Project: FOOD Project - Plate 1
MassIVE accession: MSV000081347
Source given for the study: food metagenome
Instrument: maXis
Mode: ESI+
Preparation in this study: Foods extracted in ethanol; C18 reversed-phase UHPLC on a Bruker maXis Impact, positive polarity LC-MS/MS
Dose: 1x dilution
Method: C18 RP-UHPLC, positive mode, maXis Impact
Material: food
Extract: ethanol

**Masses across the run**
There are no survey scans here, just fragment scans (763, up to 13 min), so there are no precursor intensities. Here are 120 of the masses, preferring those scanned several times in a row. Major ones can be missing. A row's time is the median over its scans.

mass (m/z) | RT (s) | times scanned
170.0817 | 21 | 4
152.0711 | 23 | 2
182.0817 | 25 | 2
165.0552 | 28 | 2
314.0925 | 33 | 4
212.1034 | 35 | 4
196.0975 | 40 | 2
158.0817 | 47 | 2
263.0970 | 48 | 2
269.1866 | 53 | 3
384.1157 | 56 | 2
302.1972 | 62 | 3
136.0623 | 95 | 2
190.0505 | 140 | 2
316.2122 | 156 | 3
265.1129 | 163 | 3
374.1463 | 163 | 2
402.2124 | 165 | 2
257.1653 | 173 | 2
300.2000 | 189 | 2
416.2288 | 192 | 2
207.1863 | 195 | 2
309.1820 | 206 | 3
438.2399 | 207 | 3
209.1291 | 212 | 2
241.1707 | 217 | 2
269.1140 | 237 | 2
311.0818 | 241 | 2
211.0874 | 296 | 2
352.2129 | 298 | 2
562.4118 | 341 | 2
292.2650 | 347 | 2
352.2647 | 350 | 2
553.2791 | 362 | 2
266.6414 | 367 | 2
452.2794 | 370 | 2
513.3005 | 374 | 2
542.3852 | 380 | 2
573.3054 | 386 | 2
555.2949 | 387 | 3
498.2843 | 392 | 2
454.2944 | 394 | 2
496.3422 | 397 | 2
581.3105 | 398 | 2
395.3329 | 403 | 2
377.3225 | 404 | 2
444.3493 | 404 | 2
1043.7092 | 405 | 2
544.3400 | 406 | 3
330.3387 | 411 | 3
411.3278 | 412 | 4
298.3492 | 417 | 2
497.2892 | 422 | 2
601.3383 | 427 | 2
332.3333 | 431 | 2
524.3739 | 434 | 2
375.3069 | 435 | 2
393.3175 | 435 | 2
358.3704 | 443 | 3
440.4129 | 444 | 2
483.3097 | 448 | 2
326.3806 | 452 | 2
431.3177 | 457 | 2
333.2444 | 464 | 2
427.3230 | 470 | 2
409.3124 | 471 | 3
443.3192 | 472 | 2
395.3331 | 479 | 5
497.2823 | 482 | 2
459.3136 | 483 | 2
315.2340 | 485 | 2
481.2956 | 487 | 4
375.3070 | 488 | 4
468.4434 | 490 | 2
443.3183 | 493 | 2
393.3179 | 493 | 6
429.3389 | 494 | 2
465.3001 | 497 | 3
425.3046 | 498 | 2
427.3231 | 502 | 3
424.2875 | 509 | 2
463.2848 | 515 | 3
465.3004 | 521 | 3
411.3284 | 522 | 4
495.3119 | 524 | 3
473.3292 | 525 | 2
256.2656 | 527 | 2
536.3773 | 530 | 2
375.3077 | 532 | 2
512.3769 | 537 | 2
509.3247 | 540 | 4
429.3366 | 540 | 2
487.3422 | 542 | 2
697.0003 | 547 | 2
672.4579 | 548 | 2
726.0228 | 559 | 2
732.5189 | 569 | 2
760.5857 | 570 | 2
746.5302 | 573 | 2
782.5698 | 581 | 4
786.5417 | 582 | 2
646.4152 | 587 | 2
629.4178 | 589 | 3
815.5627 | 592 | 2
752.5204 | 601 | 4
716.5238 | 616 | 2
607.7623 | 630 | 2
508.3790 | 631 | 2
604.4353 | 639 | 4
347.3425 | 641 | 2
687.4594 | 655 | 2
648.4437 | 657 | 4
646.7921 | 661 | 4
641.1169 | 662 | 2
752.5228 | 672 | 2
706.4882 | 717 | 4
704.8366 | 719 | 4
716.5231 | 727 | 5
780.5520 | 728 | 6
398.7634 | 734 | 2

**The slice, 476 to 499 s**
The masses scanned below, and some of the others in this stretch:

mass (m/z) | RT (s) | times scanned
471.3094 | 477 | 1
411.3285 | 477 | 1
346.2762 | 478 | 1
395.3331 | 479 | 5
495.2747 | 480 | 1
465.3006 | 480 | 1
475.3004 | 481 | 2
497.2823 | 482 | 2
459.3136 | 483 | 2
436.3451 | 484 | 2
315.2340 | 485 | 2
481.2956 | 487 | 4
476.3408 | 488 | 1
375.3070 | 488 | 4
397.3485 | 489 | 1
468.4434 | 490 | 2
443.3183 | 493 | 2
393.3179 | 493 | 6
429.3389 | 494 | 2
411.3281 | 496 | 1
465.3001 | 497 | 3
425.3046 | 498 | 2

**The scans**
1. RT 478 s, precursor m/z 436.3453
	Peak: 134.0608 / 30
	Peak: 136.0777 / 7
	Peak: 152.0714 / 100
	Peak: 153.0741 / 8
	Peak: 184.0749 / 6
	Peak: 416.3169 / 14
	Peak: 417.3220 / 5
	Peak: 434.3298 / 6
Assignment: Small ions: 152.0714 C8H10NO2+. Formula candidates: C26H46NO4+, score 0.43. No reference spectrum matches.

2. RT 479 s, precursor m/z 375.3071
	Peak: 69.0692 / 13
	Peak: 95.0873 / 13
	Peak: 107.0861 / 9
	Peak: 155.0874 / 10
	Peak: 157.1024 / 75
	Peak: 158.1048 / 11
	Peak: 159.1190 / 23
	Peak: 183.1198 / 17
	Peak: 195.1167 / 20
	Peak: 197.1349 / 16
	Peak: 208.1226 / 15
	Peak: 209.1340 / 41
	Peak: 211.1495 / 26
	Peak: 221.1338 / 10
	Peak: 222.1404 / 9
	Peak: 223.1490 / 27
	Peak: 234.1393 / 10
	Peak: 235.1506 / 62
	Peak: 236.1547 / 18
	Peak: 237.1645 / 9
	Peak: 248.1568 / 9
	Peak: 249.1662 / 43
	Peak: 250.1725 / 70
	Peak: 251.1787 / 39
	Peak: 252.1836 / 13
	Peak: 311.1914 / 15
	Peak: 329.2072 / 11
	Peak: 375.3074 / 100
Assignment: Small ions: 157.1024 C12H13+, 107.0861 C8H11+. No formula scored well. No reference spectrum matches.

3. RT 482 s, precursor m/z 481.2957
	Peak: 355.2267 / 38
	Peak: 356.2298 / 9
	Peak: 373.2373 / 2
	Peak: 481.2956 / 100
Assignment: C28H42NaO5+; most likely C28H42O5 as [M+Na]+. No structure assigned. (p = 0.79)

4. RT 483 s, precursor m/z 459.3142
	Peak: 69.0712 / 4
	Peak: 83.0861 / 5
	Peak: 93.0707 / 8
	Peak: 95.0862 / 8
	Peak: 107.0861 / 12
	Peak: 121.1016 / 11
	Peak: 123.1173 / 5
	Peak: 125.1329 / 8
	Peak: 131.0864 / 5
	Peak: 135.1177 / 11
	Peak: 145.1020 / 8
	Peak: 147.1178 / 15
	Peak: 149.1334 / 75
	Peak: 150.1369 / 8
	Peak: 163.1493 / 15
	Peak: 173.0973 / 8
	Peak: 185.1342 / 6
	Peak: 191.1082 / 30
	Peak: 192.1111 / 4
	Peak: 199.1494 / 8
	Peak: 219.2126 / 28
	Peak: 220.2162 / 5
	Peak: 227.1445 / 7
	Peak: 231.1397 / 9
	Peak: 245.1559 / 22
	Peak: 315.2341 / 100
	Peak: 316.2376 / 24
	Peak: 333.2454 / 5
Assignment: Elutes with scan 3, and the two masses fit one molecule, C28H42O5, as [M+Na]+ there and [M+H]+ here. That would make the ion C28H43O5+.
Peak formulas, by exact mass:
- 315.2341 C21H31O2+ (C7H12O3 lost)
- 231.1397 C15H19O2+
- 227.1445 C16H19O+
- 219.2126 C16H27+
- 199.1494 C15H19+
- 191.1082 C12H15O2+
- 173.0973 C12H13O+
- 163.1493 C12H19+
- 149.1334 C11H17+
- 147.1178 C11H15+
- 145.1020 C11H13+
- 135.1177 C10H15+
- 131.0864 C10H11+
- 125.1329 C9H17+
- 123.1173 C9H15+
- 121.1016 C9H13+
- 107.0861 C8H11+
- 95.0862 C7H11+
- 93.0707 C7H9+
- 83.0861 C6H11+
Possible structures for C28H42O5 [M+H]+ (probability):
- Chaxine B, CC(C)C(C)C=CC(C)C1CCC2C(=CC(=O)OC3(C)CCC(O)CC3=O)C(=O)CCC21C, p=0.19
- not listed, p=0.81

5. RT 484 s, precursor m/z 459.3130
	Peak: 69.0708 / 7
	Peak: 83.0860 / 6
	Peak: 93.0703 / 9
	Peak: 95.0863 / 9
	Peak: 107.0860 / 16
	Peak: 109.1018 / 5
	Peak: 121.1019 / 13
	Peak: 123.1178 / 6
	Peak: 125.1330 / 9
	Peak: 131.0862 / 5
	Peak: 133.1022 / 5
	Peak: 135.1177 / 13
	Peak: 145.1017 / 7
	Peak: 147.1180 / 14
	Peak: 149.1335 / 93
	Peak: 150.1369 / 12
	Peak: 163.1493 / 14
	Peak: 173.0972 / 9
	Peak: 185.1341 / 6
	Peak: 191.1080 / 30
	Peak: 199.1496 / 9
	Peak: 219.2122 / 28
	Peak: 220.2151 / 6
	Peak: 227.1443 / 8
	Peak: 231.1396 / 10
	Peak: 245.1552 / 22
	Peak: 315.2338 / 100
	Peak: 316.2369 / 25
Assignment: Comes out with scan 3, and together they fit one molecule, C28H42O5, as [M+Na]+ there and [M+H]+ here. The ion is then C28H43O5+.
Peak formulas, by exact mass:
- 315.2338 C21H31O2+ (C7H12O3 lost)
- 245.1552 C16H21O2+
- 231.1396 C15H19O2+
- 227.1443 C16H19O+
- 219.2122 C16H27+
- 199.1496 C15H19+
- 191.1080 C12H15O2+
- 173.0972 C12H13O+
- 163.1493 C12H19+
- 149.1335 C11H17+
- 147.1180 C11H15+
- 145.1017 C11H13+
- 135.1177 C10H15+
- 133.1022 C10H13+
- 131.0862 C10H11+
- 125.1330 C9H17+
- 123.1178 C9H15+
- 121.1019 C9H13+
- 109.1018 C8H13+
- 107.0860 C8H11+
- 95.0863 C7H11+
- 93.0703 C7H9+
- 83.0860 C6H11+
- 69.0708 C5H9+
Possible structures for C28H42O5 [M+H]+ (probability):
- Chaxine B, CC(C)C(C)C=CC(C)C1CCC2C(=CC(=O)OC3(C)CCC(O)CC3=O)C(=O)CCC21C, p=0.19
- not listed, p=0.81

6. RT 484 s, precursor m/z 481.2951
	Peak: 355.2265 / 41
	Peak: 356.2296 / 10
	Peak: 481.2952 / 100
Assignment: C28H42NaO5+; most likely C28H42O5 as [M+Na]+. No structure assigned. (p = 0.79)

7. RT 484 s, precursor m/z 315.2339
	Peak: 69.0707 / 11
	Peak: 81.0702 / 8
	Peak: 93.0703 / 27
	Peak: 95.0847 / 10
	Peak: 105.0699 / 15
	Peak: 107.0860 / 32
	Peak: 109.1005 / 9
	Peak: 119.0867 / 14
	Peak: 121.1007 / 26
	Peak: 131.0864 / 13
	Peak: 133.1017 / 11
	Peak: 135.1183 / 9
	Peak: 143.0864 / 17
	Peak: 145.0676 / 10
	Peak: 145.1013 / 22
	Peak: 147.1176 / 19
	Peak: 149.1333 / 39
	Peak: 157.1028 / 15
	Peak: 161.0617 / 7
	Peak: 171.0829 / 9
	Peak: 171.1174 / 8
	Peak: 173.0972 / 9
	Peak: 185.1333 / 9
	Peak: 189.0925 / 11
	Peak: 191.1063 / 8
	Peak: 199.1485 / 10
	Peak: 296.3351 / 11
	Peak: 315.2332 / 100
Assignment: Composition C21H31O2+; not identified further. (p = 0.99).
Peak formulas, by exact mass:
- 315.2332 C21H31O2+ (precursor)
- 199.1485 C15H19+ (C6H12O2 lost)
- 191.1063 C12H15O2+ (C9H16 lost)
- 189.0925 C12H13O2+ (C9H18 lost)
- 185.1333 C14H17+ (C7H14O2 lost)
- 173.0972 C12H13O+ (C9H18O lost)
- 171.1174 C13H15+ (C8H16O2 lost)
- 149.1333 C11H17+ (C10H14O2 lost)
- 147.1176 C11H15+ (C10H16O2 lost)
- 145.1013 C11H13+ (C10H18O2 lost)
- 143.0864 C11H11+ (C10H20O2 lost)
- 133.1017 C10H13+ (C11H18O2 lost)
- 131.0864 C10H11+ (C11H20O2 lost)
- 121.1007 C9H13+ (C12H18O2 lost)
- 119.0867 C9H11+ (C12H20O2 lost)
- 107.0860 C8H11+
- 105.0699 C8H9+
- 93.0703 C7H9+
- 81.0702 C6H9+
- 69.0707 C5H9+

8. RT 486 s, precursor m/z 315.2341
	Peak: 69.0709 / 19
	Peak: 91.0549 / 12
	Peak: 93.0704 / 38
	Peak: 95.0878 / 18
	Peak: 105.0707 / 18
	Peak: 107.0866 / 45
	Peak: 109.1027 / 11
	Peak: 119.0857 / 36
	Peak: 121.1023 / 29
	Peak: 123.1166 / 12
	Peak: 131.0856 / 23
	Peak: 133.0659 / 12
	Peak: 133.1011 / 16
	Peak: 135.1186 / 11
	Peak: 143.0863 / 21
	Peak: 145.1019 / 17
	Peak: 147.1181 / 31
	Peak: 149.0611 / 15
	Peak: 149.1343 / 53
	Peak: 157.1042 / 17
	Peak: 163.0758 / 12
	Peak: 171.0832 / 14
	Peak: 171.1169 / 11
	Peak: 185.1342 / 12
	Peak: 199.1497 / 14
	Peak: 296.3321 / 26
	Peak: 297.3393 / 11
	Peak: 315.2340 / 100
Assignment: Composition C21H31O2+; not identified further. (p = 0.99).
Peak formulas, by exact mass:
- 315.2340 C21H31O2+ (precursor)
- 199.1497 C15H19+ (C6H12O2 lost)
- 171.1169 C13H15+ (C8H16O2 lost)
- 163.0758 C10H11O2+ (C11H20 lost)
- 149.0611 C9H9O2+ (C12H22 lost)
- 147.1181 C11H15+ (C10H16O2 lost)
- 145.1019 C11H13+ (C10H18O2 lost)
- 143.0863 C11H11+ (C10H20O2 lost)
- 133.1011 C10H13+ (C11H18O2 lost)
- 133.0659 C9H9O+ (C12H22O lost)
- 131.0856 C10H11+ (C11H20O2 lost)
- 123.1166 C9H15+ (C12H16O2 lost)
- 121.1023 C9H13+ (C12H18O2 lost)
- 119.0857 C9H11+ (C12H20O2 lost)
- 107.0866 C8H11+
- 105.0707 C8H9+
- 93.0704 C7H9+
- 91.0549 C7H7+
- 69.0709 C5H9+

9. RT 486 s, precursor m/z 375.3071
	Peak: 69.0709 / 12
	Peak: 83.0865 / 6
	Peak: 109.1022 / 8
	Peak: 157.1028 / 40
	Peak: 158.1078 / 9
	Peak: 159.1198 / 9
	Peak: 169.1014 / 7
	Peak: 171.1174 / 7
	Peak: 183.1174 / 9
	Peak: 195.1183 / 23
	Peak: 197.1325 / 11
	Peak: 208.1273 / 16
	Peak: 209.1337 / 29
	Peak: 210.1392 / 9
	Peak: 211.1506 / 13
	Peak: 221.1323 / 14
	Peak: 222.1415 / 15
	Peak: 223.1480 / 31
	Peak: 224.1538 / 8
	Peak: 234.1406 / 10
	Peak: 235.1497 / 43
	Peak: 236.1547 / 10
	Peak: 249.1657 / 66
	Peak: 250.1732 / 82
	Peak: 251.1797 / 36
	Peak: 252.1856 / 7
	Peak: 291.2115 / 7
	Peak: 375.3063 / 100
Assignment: Best ion formula, uncertain: C28H39+. This ion alone may not settle the call. (p = 0.65).
Peak formulas, by exact mass:
- 375.3063 C28H39+ (precursor)
- 291.2115 C22H27+ (C6H12 lost)
- 251.1797 C19H23+ (C9H16 lost)
- 250.1732 C19H22+•
- 249.1657 C19H21+ (C9H18 lost)
- 235.1497 C18H19+ (C10H20 lost)
- 234.1406 C18H18+•
- 223.1480 C17H19+ (C11H20 lost)
- 222.1415 C17H18+•
- 221.1323 C17H17+ (C11H22 lost)
- 209.1337 C16H17+ (C12H22 lost)
- 197.1325 C15H17+ (C13H22 lost)
- 195.1183 C15H15+ (C13H24 lost)
- 183.1174 C14H15+ (C14H24 lost)
- 171.1174 C13H15+
- 169.1014 C13H13+
- 109.1022 C8H13+
- 83.0865 C6H11+
- 69.0709 C5H9+

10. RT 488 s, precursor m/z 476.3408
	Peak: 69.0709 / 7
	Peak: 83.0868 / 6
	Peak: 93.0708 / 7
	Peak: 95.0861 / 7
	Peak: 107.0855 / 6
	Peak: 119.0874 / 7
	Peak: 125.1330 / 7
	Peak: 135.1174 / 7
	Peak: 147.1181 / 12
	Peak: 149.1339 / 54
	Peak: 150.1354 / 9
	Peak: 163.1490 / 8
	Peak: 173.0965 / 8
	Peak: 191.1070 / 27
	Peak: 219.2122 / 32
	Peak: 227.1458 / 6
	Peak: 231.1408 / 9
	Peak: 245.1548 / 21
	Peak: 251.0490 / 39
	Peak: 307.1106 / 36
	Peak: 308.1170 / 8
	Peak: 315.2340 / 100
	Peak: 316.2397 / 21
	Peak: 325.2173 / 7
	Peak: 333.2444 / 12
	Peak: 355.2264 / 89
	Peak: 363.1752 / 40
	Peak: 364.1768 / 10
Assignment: Appears at about the same time as scan 3, and the two masses fit one molecule, C28H42O5, as [M+Na]+ there and [M+NH4]+ here. Tentatively Chaxine B, CC(C)C(C)C=CC(C)C1CCC2C(=CC(=O)OC3(C)CCC(O)CC3=O)C(=O)CCC21C or a related isomer (C28H42O5, [M+NH4]+). (p = 0.51).
Peak formulas, by exact mass:
- 333.2444 C21H33O3+ (C7H13NO2 lost)
- 315.2340 C21H31O2+ (C7H15NO3 lost)
- 245.1548 C16H21O2+
- 219.2122 C16H27+
- 191.1070 C12H15O2+
- 173.0965 C12H13O+
- 163.1490 C12H19+
- 149.1339 C11H17+
- 147.1181 C11H15+
- 135.1174 C10H15+
- 125.1330 C9H17+
- 107.0855 C8H11+
- 95.0861 C7H11+
- 93.0708 C7H9+
- 83.0868 C6H11+
- 69.0709 C5H9+
Possible structures for C28H42O5 [M+NH4]+ (probability):
- Chaxine B, CC(C)C(C)C=CC(C)C1CCC2C(=CC(=O)OC3(C)CCC(O)CC3=O)C(=O)CCC21C, p=0.41
- CC(C)C(C)C=CC(C)C1CCC2C(=CC(=O)OC3CCC(C)(O)C(=O)C3)C(=O)CCC21C, p=0.06
- not listed, p=0.53

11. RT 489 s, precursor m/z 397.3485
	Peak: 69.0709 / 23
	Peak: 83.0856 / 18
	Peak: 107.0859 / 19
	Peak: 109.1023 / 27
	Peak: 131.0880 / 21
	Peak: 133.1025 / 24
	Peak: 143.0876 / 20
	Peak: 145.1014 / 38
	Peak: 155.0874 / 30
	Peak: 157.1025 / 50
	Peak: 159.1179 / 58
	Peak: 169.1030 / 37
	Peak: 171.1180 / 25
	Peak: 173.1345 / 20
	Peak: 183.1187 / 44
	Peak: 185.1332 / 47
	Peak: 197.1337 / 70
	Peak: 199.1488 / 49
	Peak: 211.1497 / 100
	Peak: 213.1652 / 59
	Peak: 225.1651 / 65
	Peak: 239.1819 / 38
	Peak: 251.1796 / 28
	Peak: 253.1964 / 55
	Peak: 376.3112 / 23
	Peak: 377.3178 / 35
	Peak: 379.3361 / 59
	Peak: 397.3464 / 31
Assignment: Composition C28H45O+; not identified further. (p = 1.00). Likely class: Steroids and steroid derivatives.
Peak formulas, by exact mass:
- 397.3464 C28H45O+ (precursor)
- 379.3361 C28H43+ (H2O lost)
- 253.1964 C19H25+ (C9H20O lost)
- 225.1651 C17H21+ (C11H24O lost)
- 213.1652 C16H21+ (C12H24O lost)
- 211.1497 C16H19+ (C12H26O lost)
- 199.1488 C15H19+ (C13H26O lost)
- 197.1337 C15H17+
- 185.1332 C14H17+
- 171.1180 C13H15+
- 159.1179 C12H15+
- 157.1025 C12H13+
- 145.1014 C11H13+
- 133.1025 C10H13+
- 109.1023 C8H13+
- 107.0859 C8H11+
- 83.0856 C6H11+
- 69.0709 C5H9+

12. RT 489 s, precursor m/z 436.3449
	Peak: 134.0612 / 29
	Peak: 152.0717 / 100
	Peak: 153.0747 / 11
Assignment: Formula candidates: C26H46NO4+, score 0.50. The first would be C26H45NO4 as [M+H]+. Assuming C26H46NO4+: fragments: 152.0717 C8H10NO2+, 134.0612 C8H8NO+. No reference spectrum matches.

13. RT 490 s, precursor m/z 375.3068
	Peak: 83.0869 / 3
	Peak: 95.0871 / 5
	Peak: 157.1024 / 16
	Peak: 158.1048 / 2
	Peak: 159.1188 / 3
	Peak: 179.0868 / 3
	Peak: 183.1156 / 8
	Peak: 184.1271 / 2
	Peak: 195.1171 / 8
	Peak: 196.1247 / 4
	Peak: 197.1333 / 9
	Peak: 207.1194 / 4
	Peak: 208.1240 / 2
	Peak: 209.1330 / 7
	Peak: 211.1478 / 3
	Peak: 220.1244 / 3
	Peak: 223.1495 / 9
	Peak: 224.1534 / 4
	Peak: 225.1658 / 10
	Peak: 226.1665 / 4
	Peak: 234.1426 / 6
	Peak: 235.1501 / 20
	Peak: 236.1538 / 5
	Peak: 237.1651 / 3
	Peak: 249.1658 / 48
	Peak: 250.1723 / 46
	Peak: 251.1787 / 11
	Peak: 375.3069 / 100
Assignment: Best ion formula, uncertain: C28H39+. This ion alone may not settle the call. (p = 0.68).
Peak formulas, by exact mass:
- 375.3069 C28H39+ (precursor)
- 250.1723 C19H22+•
- 249.1658 C19H21+ (C9H18 lost)
- 237.1651 C18H21+ (C10H18 lost)
- 223.1495 C17H19+ (C11H20 lost)
- 211.1478 C16H19+ (C12H20 lost)
- 209.1330 C16H17+ (C12H22 lost)
- 197.1333 C15H17+ (C13H22 lost)
- 195.1171 C15H15+ (C13H24 lost)
- 179.0868 C14H11+ (C14H28 lost)
- 157.1024 C12H13+

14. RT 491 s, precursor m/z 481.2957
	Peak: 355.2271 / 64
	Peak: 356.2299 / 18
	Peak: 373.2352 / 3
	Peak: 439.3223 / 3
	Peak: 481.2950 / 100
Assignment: Appears at about the same time as scan 10, and together they fit one molecule, C28H42O5, as [M+NH4]+ there and [M+Na]+ here. The ion is then C28H42NaO5+.
Peak formulas, by exact mass:
- 481.2950 C28H42NaO5+ (precursor)
- 373.2352 C21H34NaO4+ (C7H8O lost)

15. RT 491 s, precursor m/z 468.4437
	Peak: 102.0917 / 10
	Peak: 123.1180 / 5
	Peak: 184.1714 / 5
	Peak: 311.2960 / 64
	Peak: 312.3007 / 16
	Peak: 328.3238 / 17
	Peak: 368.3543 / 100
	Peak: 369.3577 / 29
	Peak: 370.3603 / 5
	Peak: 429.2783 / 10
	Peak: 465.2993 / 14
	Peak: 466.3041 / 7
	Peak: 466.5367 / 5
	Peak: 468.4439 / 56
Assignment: Formula candidates: C29H58NO3+, score 0.59. The first would be C29H57NO3 as [M+H]+. Assuming C29H58NO3+: peaks explained: 368.3543 C23H46NO2+, 311.2960 C20H39O2+, 123.1180 C9H15+, 102.0917 C5H12NO+. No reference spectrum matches.

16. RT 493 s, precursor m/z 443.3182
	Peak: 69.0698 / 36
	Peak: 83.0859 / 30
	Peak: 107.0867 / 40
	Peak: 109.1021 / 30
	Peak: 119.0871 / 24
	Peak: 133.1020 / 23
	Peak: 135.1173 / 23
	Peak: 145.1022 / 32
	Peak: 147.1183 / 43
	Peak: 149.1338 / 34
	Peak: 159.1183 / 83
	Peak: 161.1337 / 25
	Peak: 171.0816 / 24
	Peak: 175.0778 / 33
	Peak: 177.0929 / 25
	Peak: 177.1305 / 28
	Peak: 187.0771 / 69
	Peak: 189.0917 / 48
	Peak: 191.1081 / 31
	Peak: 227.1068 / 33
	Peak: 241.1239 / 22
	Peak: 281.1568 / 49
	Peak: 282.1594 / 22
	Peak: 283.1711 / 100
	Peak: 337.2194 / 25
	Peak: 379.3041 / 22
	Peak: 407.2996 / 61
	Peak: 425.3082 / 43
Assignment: C28H43O4+; most likely C28H42O4 as [M+H]+. No structure assigned. (p = 0.78).
Peak formulas, by exact mass:
- 425.3082 C28H41O3+ (H2O lost)
- 283.1711 C19H23O2+ (C9H20O2 lost)
- 241.1239 C16H17O2+
- 227.1068 C15H15O2+
- 191.1081 C12H15O2+
- 189.0917 C12H13O2+
- 171.0816 C12H11O+
- 161.1337 C12H17+
- 159.1183 C12H15+
- 149.1338 C11H17+
- 147.1183 C11H15+
- 145.1022 C11H13+
- 135.1173 C10H15+
- 133.1020 C10H13+
- 109.1021 C8H13+
- 107.0867 C8H11+
- 83.0859 C6H11+
- 69.0698 C5H9+

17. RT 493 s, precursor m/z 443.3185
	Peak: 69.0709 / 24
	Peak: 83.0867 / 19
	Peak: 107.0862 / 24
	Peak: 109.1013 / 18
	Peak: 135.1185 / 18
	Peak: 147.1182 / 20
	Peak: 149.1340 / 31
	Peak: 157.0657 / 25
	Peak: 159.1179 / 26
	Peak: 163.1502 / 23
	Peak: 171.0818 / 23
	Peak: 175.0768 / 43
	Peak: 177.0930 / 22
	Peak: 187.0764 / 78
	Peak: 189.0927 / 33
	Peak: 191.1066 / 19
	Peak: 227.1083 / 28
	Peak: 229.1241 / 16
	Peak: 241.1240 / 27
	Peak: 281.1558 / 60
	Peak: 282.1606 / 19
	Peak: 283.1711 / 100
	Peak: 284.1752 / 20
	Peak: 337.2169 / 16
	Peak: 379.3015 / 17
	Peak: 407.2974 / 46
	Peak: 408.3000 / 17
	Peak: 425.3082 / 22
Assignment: C28H43O4+; most likely C28H42O4 as [M+H]+. No structure assigned. (p = 0.81).
Peak formulas, by exact mass:
- 425.3082 C28H41O3+ (H2O lost)
- 407.2974 C28H39O2+ (2 H2O lost)
- 379.3015 C27H39O+ (CH2O2 + H2O lost)
- 283.1711 C19H23O2+ (C9H20O2 lost)
- 241.1240 C16H17O2+
- 229.1241 C15H17O2+
- 227.1083 C15H15O2+
- 191.1066 C12H15O2+
- 187.0764 C12H11O2+
- 175.0768 C11H11O2+
- 171.0818 C12H11O+
- 159.1179 C12H15+
- 157.0657 C11H9O+
- 147.1182 C11H15+
- 109.1013 C8H13+
- 107.0862 C8H11+
- 83.0867 C6H11+
- 69.0709 C5H9+

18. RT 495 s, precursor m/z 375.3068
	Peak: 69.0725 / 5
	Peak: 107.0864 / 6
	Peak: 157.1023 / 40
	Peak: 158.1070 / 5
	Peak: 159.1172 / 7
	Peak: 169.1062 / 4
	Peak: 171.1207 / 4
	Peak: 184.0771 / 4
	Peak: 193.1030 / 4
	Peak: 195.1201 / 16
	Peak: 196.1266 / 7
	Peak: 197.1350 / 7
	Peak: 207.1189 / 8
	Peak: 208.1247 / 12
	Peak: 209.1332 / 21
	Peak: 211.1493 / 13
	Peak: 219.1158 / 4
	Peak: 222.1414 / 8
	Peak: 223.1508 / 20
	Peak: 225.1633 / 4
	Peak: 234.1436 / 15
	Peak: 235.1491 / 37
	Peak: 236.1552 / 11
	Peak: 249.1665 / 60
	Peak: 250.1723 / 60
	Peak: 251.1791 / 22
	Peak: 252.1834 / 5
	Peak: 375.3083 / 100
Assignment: Small ions: 159.1172 C12H15+, 157.1023 C12H13+, 107.0864 C8H11+. No formula scored well. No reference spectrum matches.

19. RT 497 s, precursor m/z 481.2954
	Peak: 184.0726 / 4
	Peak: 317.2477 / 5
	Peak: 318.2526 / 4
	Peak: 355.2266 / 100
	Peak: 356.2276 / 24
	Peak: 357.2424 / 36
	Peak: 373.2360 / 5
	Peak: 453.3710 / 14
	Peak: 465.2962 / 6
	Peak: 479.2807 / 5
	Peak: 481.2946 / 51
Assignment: Comes out with scan 10, and the two masses fit one molecule, C28H42O5, as [M+NH4]+ there and [M+Na]+ here. That would make the ion C28H42NaO5+.
Peak formulas, by exact mass:
- 481.2946 C28H42NaO5+ (precursor)
- 373.2360 C21H34NaO4+ (C7H8O lost)
Possible structures for C28H42O5 [M+Na]+ (probability):
- Chaxine B, CC(C)C(C)C=CC(C)C1CCC2C(=CC(=O)OC3(C)CCC(O)CC3=O)C(=O)CCC21C, p=0.41
- CC(C)C(C)C=CC(C)C1CCC2C(=CC(=O)OC3CCC(C)(O)C(=O)C3)C(=O)CCC21C, p=0.04
- not listed, p=0.55

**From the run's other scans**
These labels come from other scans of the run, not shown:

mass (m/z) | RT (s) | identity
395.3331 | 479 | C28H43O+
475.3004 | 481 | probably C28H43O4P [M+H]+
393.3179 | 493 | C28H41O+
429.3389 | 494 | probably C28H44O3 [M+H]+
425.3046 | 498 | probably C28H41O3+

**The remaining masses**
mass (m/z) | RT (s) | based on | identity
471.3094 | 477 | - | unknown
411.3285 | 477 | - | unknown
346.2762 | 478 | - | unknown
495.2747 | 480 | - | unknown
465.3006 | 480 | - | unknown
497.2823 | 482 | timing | probably [M+Na]+ of the molecule that gives 475.3004 (C28H43O4P)
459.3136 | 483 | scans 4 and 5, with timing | probably [M+H]+ of the molecule that gives 476.3408 (tentatively Chaxine B or an isomer)
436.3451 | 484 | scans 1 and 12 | unknown
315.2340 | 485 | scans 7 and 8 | C21H31O2+
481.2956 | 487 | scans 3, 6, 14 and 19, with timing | probably [M+Na]+ of the molecule that gives 476.3408 (tentatively Chaxine B or an isomer)
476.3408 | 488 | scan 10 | tentatively Chaxine B or an isomer, C28H42O5 [M+NH4]+
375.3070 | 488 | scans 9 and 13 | tentatively C28H39+
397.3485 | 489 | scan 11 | C28H45O+
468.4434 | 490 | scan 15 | unknown
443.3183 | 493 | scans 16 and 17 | probably C28H42O4 [M+H]+
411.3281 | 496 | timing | probably [M+H-H2O]+ of the molecule that gives 429.3389 (C28H44O3)
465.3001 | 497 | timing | probably [M+Na]+ of the molecule that gives 443.3183 (C28H42O4)

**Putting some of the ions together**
- At 481 s, 2 masses probably come from one molecule, C28H43O4P: 475.3004 [M+H]+ and 497.2823 [M+Na]+.
- At 488 s, 3 masses probably come from one molecule, tentatively Chaxine B or an isomer (C28H42O5): 476.3408 [M+NH4]+, 459.3136 [M+H]+ and 481.2956 [M+Na]+.
- At 493 s, 2 masses probably come from one molecule, C28H42O4: 443.3183 [M+H]+ and 465.3001 [M+Na]+.
- At 494 s, 2 masses probably come from one molecule, C28H44O3: 429.3389 [M+H]+ and 411.3281 [M+H-H2O]+.